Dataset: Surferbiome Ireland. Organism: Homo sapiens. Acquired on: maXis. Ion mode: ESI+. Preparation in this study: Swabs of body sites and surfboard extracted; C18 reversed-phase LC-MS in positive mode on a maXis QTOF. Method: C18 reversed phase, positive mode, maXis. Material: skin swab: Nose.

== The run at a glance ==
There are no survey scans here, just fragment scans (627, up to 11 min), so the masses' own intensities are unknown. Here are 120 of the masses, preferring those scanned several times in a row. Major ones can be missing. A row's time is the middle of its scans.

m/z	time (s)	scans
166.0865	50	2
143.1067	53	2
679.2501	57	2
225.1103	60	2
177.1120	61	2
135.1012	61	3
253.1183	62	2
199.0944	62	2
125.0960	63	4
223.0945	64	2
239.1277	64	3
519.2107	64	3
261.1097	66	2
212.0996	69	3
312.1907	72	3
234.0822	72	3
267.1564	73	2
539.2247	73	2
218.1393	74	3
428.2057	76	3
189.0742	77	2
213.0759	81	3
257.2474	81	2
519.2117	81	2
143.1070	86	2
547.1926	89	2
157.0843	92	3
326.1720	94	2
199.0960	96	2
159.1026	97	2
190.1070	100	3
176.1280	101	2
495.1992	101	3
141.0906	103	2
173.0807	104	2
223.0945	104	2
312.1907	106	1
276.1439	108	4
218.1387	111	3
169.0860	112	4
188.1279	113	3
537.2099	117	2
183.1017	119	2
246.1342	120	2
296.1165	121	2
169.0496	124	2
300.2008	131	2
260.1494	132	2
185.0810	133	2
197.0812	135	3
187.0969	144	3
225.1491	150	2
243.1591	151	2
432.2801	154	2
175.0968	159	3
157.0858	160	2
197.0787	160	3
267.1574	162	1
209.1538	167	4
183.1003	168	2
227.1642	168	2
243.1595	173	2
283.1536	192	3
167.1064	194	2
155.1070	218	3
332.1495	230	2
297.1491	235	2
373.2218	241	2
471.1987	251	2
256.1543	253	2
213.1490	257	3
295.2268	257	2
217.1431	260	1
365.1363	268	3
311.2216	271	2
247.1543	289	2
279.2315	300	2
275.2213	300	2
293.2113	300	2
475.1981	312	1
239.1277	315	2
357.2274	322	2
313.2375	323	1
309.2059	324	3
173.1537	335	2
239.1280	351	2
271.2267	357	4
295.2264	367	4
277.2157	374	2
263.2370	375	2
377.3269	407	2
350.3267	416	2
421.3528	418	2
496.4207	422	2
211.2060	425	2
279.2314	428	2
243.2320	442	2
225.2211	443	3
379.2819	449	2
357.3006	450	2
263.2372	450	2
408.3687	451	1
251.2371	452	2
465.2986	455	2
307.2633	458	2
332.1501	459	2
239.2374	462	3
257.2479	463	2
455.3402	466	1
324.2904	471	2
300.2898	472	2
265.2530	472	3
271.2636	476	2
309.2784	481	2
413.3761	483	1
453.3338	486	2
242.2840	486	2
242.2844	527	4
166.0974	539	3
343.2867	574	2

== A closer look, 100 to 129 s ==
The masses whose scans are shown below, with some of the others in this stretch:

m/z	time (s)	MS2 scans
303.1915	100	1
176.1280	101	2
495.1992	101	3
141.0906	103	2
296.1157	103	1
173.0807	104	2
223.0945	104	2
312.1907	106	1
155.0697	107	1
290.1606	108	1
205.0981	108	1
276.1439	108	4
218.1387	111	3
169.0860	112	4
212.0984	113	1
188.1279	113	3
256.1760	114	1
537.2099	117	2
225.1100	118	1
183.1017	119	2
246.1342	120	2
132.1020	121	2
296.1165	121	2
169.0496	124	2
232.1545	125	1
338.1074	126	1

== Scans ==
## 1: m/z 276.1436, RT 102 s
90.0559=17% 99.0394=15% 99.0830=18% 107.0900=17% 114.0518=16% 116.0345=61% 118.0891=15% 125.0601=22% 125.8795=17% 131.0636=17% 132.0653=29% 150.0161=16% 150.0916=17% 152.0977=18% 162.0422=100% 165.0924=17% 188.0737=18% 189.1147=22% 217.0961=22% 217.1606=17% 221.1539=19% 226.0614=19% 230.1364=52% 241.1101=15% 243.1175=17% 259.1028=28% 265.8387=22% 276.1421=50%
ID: Neutral losses: CH2O2 to 230.1364. By mass alone: 150.0916 C9H12NO+, 132.0653 C5H10NO3+, 125.0601 C7H9O2+, 116.0345 C4H6NO3+, 90.0559 C3H8NO2+.

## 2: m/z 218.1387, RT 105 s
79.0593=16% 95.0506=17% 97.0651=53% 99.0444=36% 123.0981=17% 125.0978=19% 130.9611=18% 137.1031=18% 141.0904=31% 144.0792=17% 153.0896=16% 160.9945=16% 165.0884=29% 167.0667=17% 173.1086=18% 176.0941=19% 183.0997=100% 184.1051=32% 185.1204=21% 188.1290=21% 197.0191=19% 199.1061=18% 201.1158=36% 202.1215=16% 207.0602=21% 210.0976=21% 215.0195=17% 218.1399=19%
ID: Composition C10H20NO4+; not identified further. Much of the strong signal is not assigned to this ion.

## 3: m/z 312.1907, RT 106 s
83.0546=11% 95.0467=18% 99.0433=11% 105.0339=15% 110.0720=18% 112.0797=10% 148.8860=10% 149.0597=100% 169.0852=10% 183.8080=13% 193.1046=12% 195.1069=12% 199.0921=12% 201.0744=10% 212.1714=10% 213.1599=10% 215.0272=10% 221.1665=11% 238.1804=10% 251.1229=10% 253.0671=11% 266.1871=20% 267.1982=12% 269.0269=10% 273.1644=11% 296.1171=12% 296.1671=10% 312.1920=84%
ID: Formula candidates: C15H26N3O4+, score 0.14.

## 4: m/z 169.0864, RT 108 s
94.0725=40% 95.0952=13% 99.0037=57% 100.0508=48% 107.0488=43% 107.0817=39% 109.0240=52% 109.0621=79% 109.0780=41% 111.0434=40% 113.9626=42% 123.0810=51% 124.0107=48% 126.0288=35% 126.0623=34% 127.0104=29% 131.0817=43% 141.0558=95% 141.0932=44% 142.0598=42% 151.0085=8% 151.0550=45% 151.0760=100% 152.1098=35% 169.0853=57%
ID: Ion C9H13O3+, likely [M+H]+ of C9H12O3; structure open.

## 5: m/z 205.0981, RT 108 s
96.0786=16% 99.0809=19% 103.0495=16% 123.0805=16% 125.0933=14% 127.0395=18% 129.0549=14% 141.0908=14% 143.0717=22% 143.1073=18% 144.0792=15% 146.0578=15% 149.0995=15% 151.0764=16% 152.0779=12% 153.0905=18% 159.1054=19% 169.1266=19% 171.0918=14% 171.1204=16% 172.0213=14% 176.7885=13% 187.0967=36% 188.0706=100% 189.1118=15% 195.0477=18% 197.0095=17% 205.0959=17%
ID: Ion C11H13N2O2+, likely [M+H]+ of C11H12N2O2; structure open. Much of the strong signal is not assigned to this ion.

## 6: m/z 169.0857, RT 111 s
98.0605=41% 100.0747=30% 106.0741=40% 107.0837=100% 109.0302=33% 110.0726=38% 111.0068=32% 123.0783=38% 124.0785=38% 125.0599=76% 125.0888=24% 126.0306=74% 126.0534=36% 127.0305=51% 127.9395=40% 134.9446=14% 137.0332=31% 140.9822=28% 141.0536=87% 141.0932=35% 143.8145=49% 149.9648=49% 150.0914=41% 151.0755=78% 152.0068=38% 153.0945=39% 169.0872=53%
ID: Best ion formula, uncertain: C9H13O3+.

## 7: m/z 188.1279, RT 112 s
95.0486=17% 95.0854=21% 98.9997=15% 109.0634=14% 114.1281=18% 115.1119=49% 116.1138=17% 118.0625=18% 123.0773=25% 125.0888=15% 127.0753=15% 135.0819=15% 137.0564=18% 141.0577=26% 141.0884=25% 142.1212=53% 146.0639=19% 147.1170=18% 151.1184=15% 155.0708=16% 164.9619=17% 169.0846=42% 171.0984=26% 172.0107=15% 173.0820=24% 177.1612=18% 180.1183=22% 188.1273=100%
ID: Ion C9H18NO3+, likely [M+H]+ of C9H17NO3; structure open. Much of the strong signal is not assigned to this ion.

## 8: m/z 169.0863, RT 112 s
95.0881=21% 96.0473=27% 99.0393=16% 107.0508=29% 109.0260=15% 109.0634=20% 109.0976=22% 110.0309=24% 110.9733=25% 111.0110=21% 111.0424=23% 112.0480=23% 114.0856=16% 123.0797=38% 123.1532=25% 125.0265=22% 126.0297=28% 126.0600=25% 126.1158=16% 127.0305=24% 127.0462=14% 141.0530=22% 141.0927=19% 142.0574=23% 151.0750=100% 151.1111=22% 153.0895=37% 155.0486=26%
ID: Ion C9H13O3+, likely [M+H]+ of C9H12O3; structure open.

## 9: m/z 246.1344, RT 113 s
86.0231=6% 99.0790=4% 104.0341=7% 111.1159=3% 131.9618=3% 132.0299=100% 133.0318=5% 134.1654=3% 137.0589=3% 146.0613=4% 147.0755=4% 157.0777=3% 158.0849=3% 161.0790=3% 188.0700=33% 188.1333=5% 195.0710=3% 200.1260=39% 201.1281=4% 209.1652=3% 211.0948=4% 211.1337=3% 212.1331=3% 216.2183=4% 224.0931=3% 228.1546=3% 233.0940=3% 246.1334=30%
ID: Best ion formula, uncertain: C11H20NO5+. A better scan would help confirm this. Confidence 0.77.
Fragment ions: m/z 246.1334 C11H20NO5+ (precursor) | m/z 132.0299 C4H6NO4+ loss of C7H14O | m/z 104.0341 C3H6NO3+ loss of C8H14O2 | m/z 86.0231 C3H4NO2+ loss of C8H16O3

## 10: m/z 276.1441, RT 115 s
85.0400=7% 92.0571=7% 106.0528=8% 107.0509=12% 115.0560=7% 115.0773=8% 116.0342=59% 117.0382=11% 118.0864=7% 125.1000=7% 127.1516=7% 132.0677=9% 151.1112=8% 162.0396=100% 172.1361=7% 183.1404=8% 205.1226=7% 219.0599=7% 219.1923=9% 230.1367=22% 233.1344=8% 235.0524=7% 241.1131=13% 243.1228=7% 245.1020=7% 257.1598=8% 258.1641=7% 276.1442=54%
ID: By mass alone: 118.0864 C5H12NO2+, 116.0342 C4H6NO3+, 85.0400 C3H5N2O+.

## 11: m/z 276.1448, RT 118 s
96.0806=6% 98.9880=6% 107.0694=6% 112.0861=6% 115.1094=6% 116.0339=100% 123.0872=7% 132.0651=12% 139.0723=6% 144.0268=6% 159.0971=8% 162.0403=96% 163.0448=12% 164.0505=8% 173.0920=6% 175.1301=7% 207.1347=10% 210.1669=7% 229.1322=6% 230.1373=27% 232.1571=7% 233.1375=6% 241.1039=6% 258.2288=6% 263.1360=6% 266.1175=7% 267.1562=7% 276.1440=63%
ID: By mass alone: 132.0651 C5H10NO3+, 116.0339 C4H6NO3+, 107.0694 C4H11O3+, 96.0806 C6H10N+.

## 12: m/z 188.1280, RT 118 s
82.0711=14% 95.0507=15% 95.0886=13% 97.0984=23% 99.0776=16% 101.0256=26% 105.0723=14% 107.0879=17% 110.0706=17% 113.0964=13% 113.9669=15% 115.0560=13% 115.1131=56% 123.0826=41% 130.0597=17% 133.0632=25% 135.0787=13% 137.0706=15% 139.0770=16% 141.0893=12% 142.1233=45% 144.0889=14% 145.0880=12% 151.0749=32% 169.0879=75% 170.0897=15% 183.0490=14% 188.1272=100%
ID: Composition C9H18NO3+; not identified further. Much of the strong signal is not assigned to this ion.

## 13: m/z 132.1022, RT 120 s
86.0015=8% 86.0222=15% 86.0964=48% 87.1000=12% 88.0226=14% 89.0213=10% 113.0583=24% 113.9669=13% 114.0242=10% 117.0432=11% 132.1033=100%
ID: Ion C6H14NO2+, likely [M+H]+ of C6H13NO2; structure open.

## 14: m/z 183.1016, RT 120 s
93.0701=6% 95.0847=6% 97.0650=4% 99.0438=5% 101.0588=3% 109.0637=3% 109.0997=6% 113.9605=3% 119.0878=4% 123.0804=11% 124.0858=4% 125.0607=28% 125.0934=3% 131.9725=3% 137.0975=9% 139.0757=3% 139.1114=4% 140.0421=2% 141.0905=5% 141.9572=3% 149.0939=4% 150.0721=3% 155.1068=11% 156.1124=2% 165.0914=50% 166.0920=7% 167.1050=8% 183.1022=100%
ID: Composition C10H15O3+; not identified further. Confidence 1.00.
Fragment ions: m/z 183.1022 C10H15O3+ (precursor) | m/z 165.0914 C10H13O2+ loss of H2O | m/z 155.1068 C9H15O2+ loss of CO | m/z 141.0905 C8H13O2+ loss of C2H2O | m/z 139.1114 C9H15O+ loss of CO2 | m/z 139.0757 C8H11O2+ loss of C2H4O | m/z 125.0607 C7H9O2+ loss of C3H6O | m/z 123.0804 C8H11O+ loss of C2H4O2 | m/z 101.0588 C5H9O2+ loss of C5H6O | m/z 99.0438 C5H7O2+ loss of C5H8O | m/z 97.0650 C6H9O+ loss of C4H6O2 | m/z 95.0847 C7H11+ loss of C3H4O3 | m/z 93.0701 C7H9+ loss of C3H6O3

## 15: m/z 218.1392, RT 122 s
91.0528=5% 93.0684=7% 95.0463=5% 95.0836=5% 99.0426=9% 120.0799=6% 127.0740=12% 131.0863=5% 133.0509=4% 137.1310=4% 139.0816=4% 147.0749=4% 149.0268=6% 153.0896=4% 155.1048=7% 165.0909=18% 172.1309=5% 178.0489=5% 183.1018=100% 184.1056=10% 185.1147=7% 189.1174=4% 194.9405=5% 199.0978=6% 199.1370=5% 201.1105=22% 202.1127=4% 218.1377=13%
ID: Ion C10H20NO4+, likely [M+NH4]+ of C10H16O4; structure open. A better scan would help confirm this. Confidence 0.92.
Chance of each structure for C10H16O4 [M+NH4]+: 29% 6,9-dioxo-decanoic acid, CC(=O)CCC(=O)CCCCC(=O)O | 4% 2-[1-(carboxymethyl)cyclohexyl]acetic acid, O=C(O)CC1(CC(=O)O)CCCCC1 | 67% something else
Fragment ions: m/z 218.1377 C10H20NO4+ (precursor) | m/z 183.1018 C10H15O3+ loss of H2O + NH3 | m/z 165.0909 C10H13O2+ loss of 2 H2O + NH3

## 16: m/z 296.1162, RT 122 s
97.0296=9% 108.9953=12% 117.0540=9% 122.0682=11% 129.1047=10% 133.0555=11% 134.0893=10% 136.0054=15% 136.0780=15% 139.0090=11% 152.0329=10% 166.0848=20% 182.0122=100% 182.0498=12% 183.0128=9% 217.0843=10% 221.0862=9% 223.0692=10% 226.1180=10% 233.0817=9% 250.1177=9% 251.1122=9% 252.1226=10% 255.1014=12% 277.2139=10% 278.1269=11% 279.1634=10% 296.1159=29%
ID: By mass alone: 117.0540 C5H9O3+.

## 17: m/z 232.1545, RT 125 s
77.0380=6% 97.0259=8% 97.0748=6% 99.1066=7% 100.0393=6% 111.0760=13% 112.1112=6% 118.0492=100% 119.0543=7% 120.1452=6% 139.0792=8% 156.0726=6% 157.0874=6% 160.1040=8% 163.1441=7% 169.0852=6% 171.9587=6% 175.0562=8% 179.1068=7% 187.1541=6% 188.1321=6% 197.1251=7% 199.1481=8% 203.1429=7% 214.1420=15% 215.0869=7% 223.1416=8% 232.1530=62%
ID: Composition C11H22NO4+; not identified further. Confidence 0.96.
Fragment ions: m/z 232.1530 C11H22NO4+ (precursor) | m/z 179.1068 C11H15O2+ loss of 2 H2O + NH3 | m/z 169.0852 C9H13O3+ | m/z 118.0492 C4H8NO3+ loss of C7H14O | m/z 112.1112 C7H14N+ loss of C4H8O4 | m/z 100.0393 C4H6NO2+ loss of C7H16O2 | m/z 77.0380 C6H5+

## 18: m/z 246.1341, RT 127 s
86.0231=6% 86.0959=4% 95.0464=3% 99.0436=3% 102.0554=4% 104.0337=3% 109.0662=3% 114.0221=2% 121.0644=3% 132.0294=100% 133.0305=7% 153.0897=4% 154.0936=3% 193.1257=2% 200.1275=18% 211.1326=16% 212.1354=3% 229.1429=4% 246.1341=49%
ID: Ion C11H20NO5+, likely [M+H]+ of C11H19NO5; structure open. Confidence 0.94. Likely class: Carboxylic acids and derivatives.
Chance of each structure for C11H19NO5 [M+H]+: 20% CCCCCC(=O)CC(NCC(=O)O)C(=O)O (in silico) | 80% something else
Fragment ions: m/z 246.1341 C11H20NO5+ (precursor) | m/z 200.1275 C10H18NO3+ loss of CH2O2 | m/z 132.0294 C4H6NO4+ loss of C7H14O | m/z 102.0554 C4H8NO2+ loss of C7H12O3 | m/z 86.0231 C3H4NO2+ loss of C8H16O3

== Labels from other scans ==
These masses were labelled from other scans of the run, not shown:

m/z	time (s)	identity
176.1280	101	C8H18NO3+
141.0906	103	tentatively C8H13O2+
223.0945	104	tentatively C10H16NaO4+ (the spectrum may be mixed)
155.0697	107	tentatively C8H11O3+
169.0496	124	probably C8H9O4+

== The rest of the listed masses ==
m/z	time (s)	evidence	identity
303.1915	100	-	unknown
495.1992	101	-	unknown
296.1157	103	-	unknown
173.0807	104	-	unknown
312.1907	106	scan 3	unknown
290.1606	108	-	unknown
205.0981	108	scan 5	probably C11H12N2O2 [M+H]+ (the spectrum may be mixed)
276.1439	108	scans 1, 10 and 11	unknown
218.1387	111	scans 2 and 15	probably C10H16O4 [M+NH4]+
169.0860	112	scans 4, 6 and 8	probably C9H12O3 [M+H]+
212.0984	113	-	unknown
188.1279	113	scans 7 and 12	probably C9H17NO3 [M+H]+ (the spectrum may be mixed)
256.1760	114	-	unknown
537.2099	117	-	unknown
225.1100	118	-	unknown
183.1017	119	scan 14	C10H15O3+
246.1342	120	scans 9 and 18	probably C11H19NO5 [M+H]+
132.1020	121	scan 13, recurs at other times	probably C6H13NO2 [M+H]+ (perhaps background, or a peak's tail)
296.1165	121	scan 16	unknown
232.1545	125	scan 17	C11H22NO4+
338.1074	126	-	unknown